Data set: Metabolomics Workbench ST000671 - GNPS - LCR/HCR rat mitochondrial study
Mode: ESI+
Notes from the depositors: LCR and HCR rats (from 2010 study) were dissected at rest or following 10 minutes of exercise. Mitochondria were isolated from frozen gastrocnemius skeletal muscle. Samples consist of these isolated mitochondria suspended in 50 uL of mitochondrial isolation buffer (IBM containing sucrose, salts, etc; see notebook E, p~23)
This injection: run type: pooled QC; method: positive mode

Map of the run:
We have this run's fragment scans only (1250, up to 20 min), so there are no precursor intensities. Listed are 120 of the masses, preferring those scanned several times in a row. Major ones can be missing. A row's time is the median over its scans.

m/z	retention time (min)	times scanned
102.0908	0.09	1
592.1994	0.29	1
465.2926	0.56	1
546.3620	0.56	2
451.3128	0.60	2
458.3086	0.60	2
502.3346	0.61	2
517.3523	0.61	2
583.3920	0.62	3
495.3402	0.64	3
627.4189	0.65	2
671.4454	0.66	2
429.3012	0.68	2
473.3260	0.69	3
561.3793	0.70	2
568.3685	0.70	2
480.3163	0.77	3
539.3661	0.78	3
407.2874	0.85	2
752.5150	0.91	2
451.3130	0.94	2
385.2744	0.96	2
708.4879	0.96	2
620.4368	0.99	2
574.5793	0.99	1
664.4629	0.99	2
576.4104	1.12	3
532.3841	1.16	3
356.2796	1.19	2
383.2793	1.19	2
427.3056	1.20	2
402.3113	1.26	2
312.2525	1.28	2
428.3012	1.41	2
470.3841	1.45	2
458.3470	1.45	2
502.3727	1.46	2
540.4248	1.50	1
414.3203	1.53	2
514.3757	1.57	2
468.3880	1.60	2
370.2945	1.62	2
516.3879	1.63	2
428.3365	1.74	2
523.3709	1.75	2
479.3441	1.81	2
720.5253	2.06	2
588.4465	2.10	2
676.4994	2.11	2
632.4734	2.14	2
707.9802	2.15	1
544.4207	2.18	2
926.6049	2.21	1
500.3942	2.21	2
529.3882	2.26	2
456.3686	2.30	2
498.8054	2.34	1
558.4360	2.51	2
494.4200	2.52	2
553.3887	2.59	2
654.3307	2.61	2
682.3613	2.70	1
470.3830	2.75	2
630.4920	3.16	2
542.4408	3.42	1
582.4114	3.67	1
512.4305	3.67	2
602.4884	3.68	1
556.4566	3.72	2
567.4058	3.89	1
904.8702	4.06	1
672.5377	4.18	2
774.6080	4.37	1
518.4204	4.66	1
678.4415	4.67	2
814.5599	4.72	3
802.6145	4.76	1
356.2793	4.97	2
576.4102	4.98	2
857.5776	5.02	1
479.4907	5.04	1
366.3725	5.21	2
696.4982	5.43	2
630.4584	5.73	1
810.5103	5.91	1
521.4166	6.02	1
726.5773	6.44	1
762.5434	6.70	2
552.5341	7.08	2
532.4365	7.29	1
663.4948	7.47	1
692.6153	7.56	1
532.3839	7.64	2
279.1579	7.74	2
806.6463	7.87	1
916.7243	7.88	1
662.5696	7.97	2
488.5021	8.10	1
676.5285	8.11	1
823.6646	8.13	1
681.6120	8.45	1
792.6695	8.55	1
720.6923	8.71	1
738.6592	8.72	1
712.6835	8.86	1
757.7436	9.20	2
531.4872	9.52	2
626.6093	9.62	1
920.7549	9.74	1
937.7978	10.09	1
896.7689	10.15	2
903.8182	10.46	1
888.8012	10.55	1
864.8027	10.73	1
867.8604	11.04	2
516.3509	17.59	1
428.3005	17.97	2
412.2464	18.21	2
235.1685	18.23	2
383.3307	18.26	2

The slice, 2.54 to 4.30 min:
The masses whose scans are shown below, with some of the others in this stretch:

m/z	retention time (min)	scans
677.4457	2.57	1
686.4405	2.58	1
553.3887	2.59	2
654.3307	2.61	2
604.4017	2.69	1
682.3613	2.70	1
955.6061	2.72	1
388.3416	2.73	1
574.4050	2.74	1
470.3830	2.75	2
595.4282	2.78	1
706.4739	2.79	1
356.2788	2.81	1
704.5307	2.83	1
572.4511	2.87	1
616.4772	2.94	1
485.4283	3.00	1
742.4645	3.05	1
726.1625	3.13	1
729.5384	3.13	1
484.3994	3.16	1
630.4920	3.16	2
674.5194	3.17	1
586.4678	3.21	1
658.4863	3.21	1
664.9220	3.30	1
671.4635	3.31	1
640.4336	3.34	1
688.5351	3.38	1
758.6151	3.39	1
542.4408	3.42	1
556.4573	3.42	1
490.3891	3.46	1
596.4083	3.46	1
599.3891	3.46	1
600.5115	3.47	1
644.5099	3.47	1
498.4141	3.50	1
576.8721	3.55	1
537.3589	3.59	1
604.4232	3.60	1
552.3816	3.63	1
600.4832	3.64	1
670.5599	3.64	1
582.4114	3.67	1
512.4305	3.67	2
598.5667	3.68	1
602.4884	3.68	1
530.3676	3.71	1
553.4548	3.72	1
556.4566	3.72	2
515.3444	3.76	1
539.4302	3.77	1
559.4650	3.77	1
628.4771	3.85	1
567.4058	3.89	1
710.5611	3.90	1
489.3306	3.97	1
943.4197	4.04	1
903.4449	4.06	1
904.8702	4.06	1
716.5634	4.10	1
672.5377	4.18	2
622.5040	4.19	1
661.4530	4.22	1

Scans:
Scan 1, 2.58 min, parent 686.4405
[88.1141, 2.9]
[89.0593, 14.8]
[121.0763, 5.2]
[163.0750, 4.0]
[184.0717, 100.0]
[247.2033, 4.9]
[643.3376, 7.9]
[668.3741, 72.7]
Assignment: Fragments with one fitting formula: 121.0763 C7H9N2+, 89.0593 C4H9O2+.

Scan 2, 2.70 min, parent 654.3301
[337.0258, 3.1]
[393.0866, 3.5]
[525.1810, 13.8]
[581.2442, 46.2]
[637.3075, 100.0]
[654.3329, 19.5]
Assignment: [M+NH4]+ of C33H50O8P2; best candidate, uncertain: CC(C)(C)c1ccc(OP2(=O)OCC3(CO2)COP(=O)(Oc2ccc(C(C)(C)C)cc2C(C)(C)C)OC3)c(C(C)(C)C)c1.
Peak assignments:
- 525.1810 C25H35O8P2+ (loss of C8H19N)
- 581.2442 C29H43O8P2+ (loss of C4H11N)
- 637.3075 C33H51O8P2+ (loss of NH3)
- 654.3329 C33H54NO8P2+ (precursor)
Structure candidates for C33H50O8P2 [M+NH4]+, most likely first:
- CC(C)(C)c1ccc(OP2(=O)OCC3(CO2)COP(=O)(Oc2ccc(C(C)(C)C)cc2C(C)(C)C)OC3)c(C(C)(C)C)c1, p=0.63
- not listed, p=0.37

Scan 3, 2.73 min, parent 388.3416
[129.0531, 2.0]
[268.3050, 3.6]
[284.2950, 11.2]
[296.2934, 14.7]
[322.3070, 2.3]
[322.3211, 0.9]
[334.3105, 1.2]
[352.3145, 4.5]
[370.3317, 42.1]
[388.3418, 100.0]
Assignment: C22H46NO4+; most likely C22H45NO4 as [M+H]+. No structure assigned.
Peak assignments:
- 284.2950 C18H38NO+ (loss of C4H8O3)
- 296.2934 C19H38NO+ (loss of C3H8O3)
- 370.3317 C22H44NO3+ (loss of H2O)
- 388.3418 C22H46NO4+ (precursor)

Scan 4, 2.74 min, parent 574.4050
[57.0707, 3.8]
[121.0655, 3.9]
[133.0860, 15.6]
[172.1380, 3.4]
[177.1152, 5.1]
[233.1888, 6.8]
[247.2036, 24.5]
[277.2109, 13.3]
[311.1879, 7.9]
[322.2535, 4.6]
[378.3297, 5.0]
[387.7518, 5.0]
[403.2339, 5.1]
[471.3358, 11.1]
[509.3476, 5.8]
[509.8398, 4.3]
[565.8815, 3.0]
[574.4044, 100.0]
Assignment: Fragments with one fitting formula: 121.0655 C8H9O+, 57.0707 C4H9+.

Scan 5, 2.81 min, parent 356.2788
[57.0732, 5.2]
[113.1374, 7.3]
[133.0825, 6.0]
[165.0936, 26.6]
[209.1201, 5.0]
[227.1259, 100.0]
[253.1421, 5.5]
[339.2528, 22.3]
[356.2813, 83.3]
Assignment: Tentative composition C20H38NO4+. A better scan would help confirm this.

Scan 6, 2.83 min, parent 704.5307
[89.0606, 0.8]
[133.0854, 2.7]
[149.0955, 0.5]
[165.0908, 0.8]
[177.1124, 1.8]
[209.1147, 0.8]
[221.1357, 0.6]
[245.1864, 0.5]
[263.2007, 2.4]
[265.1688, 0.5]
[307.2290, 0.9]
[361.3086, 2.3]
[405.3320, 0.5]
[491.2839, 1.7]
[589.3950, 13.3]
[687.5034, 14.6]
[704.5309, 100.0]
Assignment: C38H74NO10+; most likely C38H70O10 as [M+NH4]+. No structure assigned.
Peak assignments:
- 165.0908 C10H13O2+
- 263.2007 C17H27O2+
- 361.3086 C24H41O2+
- 491.2839 C24H43O10+
- 589.3950 C31H57O10+ (loss of C7H17N)
- 687.5034 C38H71O10+ (loss of NH3)
- 704.5309 C38H74NO10+ (precursor)

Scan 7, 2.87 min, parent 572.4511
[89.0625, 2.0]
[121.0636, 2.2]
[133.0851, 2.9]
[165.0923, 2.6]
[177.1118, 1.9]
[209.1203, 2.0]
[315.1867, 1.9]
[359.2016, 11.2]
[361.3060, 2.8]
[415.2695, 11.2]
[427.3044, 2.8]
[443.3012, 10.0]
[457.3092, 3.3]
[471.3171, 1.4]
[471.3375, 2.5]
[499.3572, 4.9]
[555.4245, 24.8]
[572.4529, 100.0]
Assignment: C32H62NO7+; most likely C32H58O7 as [M+NH4]+. No structure assigned.
Peak assignments:
- 415.2695 C22H39O7+ (loss of C10H23N)
- 427.3044 C24H43O6+ (loss of C8H19NO)
- 443.3012 C24H43O7+ (loss of C8H19N)
- 555.4245 C32H59O7+ (loss of NH3)
- 572.4529 C32H62NO7+ (precursor)
Structure candidates for C32H58O7 [M+NH4]+, most likely first:
- CCCCCCOCCOCCOCCOCCOCCOCCOc1ccc(C(C)(C)CC(C)(C)C)cc1 (in silico), p=0.18
- not listed, p=0.82

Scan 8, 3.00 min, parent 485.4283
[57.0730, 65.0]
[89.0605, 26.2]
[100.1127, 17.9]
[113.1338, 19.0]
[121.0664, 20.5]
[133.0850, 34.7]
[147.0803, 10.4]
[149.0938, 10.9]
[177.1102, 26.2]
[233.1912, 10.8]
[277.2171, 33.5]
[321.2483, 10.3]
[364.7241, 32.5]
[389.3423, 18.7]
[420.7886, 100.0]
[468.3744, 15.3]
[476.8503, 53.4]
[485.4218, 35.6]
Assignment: Fragments with one fitting formula: 100.1127 C6H14N+, 89.0605 C4H9O2+.

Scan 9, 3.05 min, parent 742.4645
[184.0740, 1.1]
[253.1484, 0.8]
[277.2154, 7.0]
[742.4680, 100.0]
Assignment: Probably PS 33:4, C39H68NO10P, as [M+H]+.
Peak assignments:
- 184.0740 C5H15NO4P+
- 277.2154 C18H29O2+
- 742.4680 C39H69NO10P+ (precursor)

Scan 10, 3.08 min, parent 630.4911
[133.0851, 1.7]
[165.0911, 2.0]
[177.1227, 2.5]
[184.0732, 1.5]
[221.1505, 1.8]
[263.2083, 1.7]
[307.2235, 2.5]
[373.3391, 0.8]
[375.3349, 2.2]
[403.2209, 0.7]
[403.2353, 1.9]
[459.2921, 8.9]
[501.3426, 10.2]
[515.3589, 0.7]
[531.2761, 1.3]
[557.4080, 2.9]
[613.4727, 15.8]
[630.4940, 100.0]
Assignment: C35H68NO8+; most likely C35H64O8 as [M+NH4]+. No structure assigned.

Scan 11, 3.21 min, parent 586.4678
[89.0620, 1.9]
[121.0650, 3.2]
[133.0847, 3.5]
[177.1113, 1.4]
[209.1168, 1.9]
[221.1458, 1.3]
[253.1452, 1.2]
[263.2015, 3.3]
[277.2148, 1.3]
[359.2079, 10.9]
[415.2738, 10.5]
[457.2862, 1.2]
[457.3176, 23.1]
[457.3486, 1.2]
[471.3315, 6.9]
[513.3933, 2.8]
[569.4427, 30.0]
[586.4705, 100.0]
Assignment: C33H64NO7+; most likely C33H60O7 as [M+NH4]+. No structure assigned.
Peak assignments:
- 121.0650 C8H9O+
- 209.1168 C12H17O3+
- 253.1452 C14H21O4+
- 263.2015 C17H27O2+
- 277.2148 C18H29O2+
- 359.2079 C18H31O7+
- 457.3176 C25H45O7+ (loss of C8H19N)
- 471.3315 C26H47O7+ (loss of C7H17N)
- 569.4427 C33H61O7+ (loss of NH3)
- 586.4705 C33H64NO7+ (precursor)

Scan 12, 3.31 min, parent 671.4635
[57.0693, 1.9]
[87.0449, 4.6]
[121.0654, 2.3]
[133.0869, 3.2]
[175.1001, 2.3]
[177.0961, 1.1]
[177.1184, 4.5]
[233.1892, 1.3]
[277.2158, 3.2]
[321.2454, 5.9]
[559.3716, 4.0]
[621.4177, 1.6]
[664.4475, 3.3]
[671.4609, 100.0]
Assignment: Fragments with one fitting formula: 133.0869 C6H13O3+, 121.0654 C8H9O+, 87.0449 C4H7O2+, 57.0693 C4H9+.

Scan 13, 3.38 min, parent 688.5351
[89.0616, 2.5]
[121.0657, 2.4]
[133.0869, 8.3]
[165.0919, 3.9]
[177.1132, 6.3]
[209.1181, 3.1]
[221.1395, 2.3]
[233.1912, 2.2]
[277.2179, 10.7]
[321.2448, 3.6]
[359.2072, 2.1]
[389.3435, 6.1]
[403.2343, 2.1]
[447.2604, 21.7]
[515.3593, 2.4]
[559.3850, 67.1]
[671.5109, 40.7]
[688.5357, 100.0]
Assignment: C38H74NO9+; most likely C38H70O9 as [M+NH4]+. No structure assigned.
Peak assignments:
- 165.0919 C10H13O2+
- 209.1181 C12H17O3+
- 277.2179 C18H29O2+
- 447.2604 C22H39O9+
- 559.3850 C30H55O9+ (loss of C8H19N)
- 671.5109 C38H71O9+ (loss of NH3)
- 688.5357 C38H74NO9+ (precursor)
Structure candidates for C38H70O9 [M+NH4]+, most likely first:
- CC(C)(C)CC(C)(C)c1ccc(OCCOCCOCCOCCOCCOCCOCCOCCO)c(C(C)(C)CC(C)(C)C)c1 (in silico), p=0.20
- not listed, p=0.80

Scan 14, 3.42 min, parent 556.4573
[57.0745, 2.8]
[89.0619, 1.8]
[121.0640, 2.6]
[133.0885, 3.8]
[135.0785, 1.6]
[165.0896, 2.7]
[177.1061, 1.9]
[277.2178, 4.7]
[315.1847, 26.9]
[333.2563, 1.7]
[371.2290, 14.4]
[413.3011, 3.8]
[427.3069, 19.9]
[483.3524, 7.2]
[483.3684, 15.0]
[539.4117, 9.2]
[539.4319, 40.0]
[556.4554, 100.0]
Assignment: C32H62NO6+; most likely C32H58O6 as [M+NH4]+. No structure assigned. A better scan would help confirm this.
Peak assignments:
- 121.0640 C8H9O+
- 277.2178 C18H29O2+
- 427.3069 C24H43O6+ (loss of C8H19N)
- 483.3684 C28H51O6+ (loss of C4H11N)
- 539.4319 C32H59O6+ (loss of NH3)
- 556.4554 C32H62NO6+ (precursor)
Structure candidates for C32H58O6 [M+NH4]+, most likely first:
- CCCCCCCCOCCOCCOCCOCCOCCOc1ccc(C(C)(C)CC(C)(C)C)cc1 (in silico), p=0.12
- CCCCC(CC)COCCOCCOCCOCCOCCOc1ccc(C(C)(C)CC(C)(C)C)cc1 (in silico), p=0.06
- not listed, p=0.82

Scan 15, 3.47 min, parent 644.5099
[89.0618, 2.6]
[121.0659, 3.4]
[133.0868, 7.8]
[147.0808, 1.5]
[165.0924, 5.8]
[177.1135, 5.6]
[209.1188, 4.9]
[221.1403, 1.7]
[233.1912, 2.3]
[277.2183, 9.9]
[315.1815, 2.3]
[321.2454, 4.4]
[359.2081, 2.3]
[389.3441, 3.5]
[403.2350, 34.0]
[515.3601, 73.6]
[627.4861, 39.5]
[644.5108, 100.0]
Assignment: C36H70NO8+; most likely C36H66O8 as [M+NH4]+. No structure assigned.
Peak assignments:
- 121.0659 C8H9O+
- 403.2350 C20H35O8+
- 515.3601 C28H51O8+ (loss of C8H19N)
- 627.4861 C36H67O8+ (loss of NH3)
- 644.5108 C36H70NO8+ (precursor)
Structure candidates for C36H66O8 [M+NH4]+, most likely first:
- CC(C)(C)CC(C)(C)c1ccc(OCCOCCOCCOCCOCCOCCOCCO)c(C(C)(C)CC(C)(C)C)c1 (in silico), p=0.17
- CCCCCCCCOCCOCCOCCOCCOCCOCCOCCOc1ccc(C(C)(C)CC(C)(C)C)cc1 (in silico), p=0.05
- not listed, p=0.78

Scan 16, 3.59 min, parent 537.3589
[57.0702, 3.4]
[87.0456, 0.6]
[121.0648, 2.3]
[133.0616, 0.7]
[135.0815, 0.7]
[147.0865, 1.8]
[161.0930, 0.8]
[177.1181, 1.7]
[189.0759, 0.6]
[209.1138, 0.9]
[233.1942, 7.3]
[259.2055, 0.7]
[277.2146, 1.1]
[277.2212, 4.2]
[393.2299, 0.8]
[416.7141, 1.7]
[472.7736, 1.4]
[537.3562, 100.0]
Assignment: Fragments with one fitting formula: 135.0815 C9H11O+, 57.0702 C4H9+.

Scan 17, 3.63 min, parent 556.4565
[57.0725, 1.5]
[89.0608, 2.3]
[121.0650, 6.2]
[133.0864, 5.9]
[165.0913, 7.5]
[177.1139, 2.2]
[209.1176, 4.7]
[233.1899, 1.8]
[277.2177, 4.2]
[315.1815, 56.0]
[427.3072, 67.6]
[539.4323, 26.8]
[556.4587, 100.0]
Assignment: C32H62NO6+; most likely C32H58O6 as [M+NH4]+. No structure assigned.
Peak assignments:
- 121.0650 C8H9O+
- 165.0913 C10H13O2+
- 209.1176 C12H17O3+
- 277.2177 C18H29O2+
- 315.1815 C16H27O6+
- 427.3072 C24H43O6+ (loss of C8H19N)
- 539.4323 C32H59O6+ (loss of NH3)
- 556.4587 C32H62NO6+ (precursor)
Structure candidates for C32H58O6 [M+NH4]+, most likely first:
- CCCCCCCCOCCOCCOCCOCCOCCOc1ccc(C(C)(C)CC(C)(C)C)cc1 (in silico), p=0.13
- CCCCC(CC)COCCOCCOCCOCCOCCOc1ccc(C(C)(C)CC(C)(C)C)cc1 (in silico), p=0.06
- not listed, p=0.81

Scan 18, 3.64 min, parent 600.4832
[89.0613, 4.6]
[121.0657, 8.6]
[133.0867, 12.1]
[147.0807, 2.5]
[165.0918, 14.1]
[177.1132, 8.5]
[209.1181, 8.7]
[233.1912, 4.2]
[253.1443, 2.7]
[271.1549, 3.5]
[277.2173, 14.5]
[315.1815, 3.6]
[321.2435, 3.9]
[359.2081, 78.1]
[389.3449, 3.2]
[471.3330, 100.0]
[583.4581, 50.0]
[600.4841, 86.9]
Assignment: C34H66NO7+; most likely C34H62O7 as [M+NH4]+. No structure assigned. Likely class: Benzene and substituted derivatives.
Peak assignments:
- 121.0657 C8H9O+
- 165.0918 C10H13O2+
- 209.1181 C12H17O3+
- 233.1912 C16H25O+
- 277.2173 C18H29O2+
- 359.2081 C18H31O7+
- 471.3330 C26H47O7+ (loss of C8H19N)
- 583.4581 C34H63O7+ (loss of NH3)
- 600.4841 C34H66NO7+ (precursor)
Structure candidates for C34H62O7 [M+NH4]+, most likely first:
- CCCCCCCCOCCOCCOCCOCCOCCOCCOc1ccc(C(C)(C)CC(C)(C)C)cc1 (in silico), p=0.10
- CC(C)(C)CC(C)(C)c1ccc(OCCOCCOCCOCCOCCOCCO)c(C(C)(C)CC(C)(C)C)c1 (in silico), p=0.09
- not listed, p=0.81

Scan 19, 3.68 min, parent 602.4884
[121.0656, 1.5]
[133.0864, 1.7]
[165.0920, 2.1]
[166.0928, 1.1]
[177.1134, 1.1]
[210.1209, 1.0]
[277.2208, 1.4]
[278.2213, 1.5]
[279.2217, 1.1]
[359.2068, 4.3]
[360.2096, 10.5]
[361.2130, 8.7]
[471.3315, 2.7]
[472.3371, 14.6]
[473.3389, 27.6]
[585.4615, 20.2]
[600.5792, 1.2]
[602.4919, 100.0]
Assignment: Tentative composition C34H66NO7+. The selected precursor is its M+2 isotope peak.

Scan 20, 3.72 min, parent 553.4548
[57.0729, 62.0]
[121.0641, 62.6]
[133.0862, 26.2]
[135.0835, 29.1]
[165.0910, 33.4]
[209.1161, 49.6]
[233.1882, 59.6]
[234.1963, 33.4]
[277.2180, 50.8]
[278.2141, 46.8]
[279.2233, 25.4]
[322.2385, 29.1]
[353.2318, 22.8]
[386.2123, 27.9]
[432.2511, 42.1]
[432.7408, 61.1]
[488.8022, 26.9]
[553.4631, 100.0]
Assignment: Tentative composition C32H61N2O5+. This ion alone may not settle the call.

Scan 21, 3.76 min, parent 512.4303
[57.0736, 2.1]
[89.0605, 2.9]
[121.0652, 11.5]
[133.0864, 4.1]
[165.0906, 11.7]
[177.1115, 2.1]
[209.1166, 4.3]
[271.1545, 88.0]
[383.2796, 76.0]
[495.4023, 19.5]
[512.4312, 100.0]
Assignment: C30H58NO5+; most likely C30H54O5 as [M+NH4]+. No structure assigned. Likely class: Benzene and substituted derivatives.
Peak assignments:
- 121.0652 C8H9O+
- 165.0906 C10H13O2+
- 209.1166 C12H17O3+
- 271.1545 C14H23O5+
- 383.2796 C22H39O5+ (loss of C8H19N)
- 495.4023 C30H55O5+ (loss of NH3)
- 512.4312 C30H58NO5+ (precursor)
Structure candidates for C30H54O5 [M+NH4]+, most likely first:
- CCCCCCCCOCCOCCOCCOCCOc1ccc(C(C)(C)CC(C)(C)C)cc1 (in silico), p=0.13
- not listed, p=0.87

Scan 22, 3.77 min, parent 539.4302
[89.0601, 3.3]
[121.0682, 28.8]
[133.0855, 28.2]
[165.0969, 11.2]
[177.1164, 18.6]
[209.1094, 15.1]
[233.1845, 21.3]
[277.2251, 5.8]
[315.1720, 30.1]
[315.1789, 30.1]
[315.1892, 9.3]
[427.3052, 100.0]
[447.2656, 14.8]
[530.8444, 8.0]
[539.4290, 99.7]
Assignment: Comes out with scan 17, and together they fit one molecule, C32H58O6, as [M+NH4]+ there and [M+H]+ here. The ion is then C32H59O6+.
Peak assignments:
- 315.1789 C16H27O6+
- 427.3052 C24H43O6+ (loss of C8H16)
- 539.4290 C32H59O6+ (precursor)

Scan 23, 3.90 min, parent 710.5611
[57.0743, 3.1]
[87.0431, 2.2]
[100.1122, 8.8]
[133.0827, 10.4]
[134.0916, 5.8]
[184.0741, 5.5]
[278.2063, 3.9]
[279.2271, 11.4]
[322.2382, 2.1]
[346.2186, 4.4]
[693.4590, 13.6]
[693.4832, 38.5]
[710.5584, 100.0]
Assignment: Fragments with one fitting formula: 100.1122 C6H14N+, 87.0431 C4H7O2+.

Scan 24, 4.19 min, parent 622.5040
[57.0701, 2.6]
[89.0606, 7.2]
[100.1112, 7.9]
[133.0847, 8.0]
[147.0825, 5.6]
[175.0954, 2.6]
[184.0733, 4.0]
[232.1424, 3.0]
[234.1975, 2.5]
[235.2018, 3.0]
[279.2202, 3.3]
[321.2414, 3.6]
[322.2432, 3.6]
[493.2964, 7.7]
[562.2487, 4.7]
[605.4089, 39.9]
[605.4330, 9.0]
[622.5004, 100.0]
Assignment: Fragments with one fitting formula: 100.1112 C6H14N+, 89.0606 C4H9O2+, 57.0701 C4H9+.

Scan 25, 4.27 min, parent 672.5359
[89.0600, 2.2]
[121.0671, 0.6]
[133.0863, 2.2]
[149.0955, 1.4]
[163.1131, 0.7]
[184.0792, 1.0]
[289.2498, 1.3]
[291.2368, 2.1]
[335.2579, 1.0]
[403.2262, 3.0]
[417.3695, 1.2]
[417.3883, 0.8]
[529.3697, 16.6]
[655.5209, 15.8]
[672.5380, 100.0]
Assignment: Tentative composition C38H74NO8+. A better scan would help confirm this.

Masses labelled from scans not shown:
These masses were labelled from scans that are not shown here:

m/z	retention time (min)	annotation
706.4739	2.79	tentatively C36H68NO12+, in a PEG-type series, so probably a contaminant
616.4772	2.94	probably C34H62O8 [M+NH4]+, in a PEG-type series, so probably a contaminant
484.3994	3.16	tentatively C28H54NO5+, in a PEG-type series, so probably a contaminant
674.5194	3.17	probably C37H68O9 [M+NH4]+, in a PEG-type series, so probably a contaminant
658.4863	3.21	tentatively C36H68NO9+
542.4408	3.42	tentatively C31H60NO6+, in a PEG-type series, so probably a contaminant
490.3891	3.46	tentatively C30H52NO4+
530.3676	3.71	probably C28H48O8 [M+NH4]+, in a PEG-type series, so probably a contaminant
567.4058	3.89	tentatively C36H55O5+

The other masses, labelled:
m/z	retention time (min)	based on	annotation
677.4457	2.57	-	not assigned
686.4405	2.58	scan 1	not assigned
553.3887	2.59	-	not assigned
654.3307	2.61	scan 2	tentatively CC(C)(C)c1ccc(OP2(=O)OCC3(CO2)COP(=O)(Oc2ccc(C(C)(C)C)cc2C(C)(C)C)OC3)c(C(C)(C)C)c1, C33H50O8P2 [M+NH4]+, usually a lab contaminant
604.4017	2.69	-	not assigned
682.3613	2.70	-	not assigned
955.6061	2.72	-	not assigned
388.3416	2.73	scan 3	probably C22H45NO4 [M+H]+
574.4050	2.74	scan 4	not assigned
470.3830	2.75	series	likely an ethoxylated polymer, one of a series 44.026 Da apart in neutral mass
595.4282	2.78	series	likely an ethoxylated polymer, one of a series 44.026 Da apart in neutral mass
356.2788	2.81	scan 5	tentatively C20H38NO4+
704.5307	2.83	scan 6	probably C38H70O10 [M+NH4]+
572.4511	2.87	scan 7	probably C32H58O7 [M+NH4]+, in a PEG-type series, so probably a contaminant
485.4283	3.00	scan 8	not assigned
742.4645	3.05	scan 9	likely PS 33:4, C39H68NO10P [M+H]+
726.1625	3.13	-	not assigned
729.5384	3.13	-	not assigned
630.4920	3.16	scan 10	probably C35H64O8 [M+NH4]+, in a PEG-type series, so probably a contaminant
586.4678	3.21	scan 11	probably C33H60O7 [M+NH4]+, in a PEG-type series, so probably a contaminant
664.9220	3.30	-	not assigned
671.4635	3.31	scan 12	not assigned
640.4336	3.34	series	likely an ethoxylated polymer, one of a series 44.026 Da apart in neutral mass
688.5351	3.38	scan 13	probably C38H70O9 [M+NH4]+, in a PEG-type series, so probably a contaminant
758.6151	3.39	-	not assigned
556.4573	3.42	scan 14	probably C32H58O6 [M+NH4]+, in a PEG-type series, so probably a contaminant
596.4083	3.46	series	likely an ethoxylated polymer, one of a series 44.026 Da apart in neutral mass
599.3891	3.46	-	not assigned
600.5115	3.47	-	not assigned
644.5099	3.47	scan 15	probably C36H66O8 [M+NH4]+, in a PEG-type series, so probably a contaminant
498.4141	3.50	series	likely an ethoxylated polymer, one of a series 44.026 Da apart in neutral mass
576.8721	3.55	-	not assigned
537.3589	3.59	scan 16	not assigned
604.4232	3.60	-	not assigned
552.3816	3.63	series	likely an ethoxylated polymer, one of a series 44.026 Da apart in neutral mass
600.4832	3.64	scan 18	probably C34H62O7 [M+NH4]+, in a PEG-type series, so probably a contaminant
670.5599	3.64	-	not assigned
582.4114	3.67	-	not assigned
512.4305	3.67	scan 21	probably C30H54O5 [M+NH4]+, in a PEG-type series, so probably a contaminant
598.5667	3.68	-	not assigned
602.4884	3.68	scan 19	perhaps an isotope peak of C34H66NO7+
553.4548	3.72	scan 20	tentatively C32H61N2O5+
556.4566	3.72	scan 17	probably C32H58O6 [M+NH4]+, in a PEG-type series, so probably a contaminant
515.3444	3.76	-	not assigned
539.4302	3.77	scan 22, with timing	probably [M+H]+ of the molecule that gives 556.4566 (C32H58O6), in a PEG-type series, so probably a contaminant
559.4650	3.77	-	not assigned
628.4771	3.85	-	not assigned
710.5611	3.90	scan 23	not assigned
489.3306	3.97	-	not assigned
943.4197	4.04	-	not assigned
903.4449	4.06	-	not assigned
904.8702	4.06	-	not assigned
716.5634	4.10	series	likely an ethoxylated polymer, one of a series 44.026 Da apart in neutral mass
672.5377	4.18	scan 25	tentatively C38H74NO8+, in a PEG-type series, so probably a contaminant
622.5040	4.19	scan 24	not assigned
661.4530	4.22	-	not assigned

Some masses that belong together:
- At 3.72 min, 2 masses probably come from one molecule, C32H58O6, in a PEG-type series, so probably a contaminant: 556.4566 [M+NH4]+ and 539.4302 [M+H]+.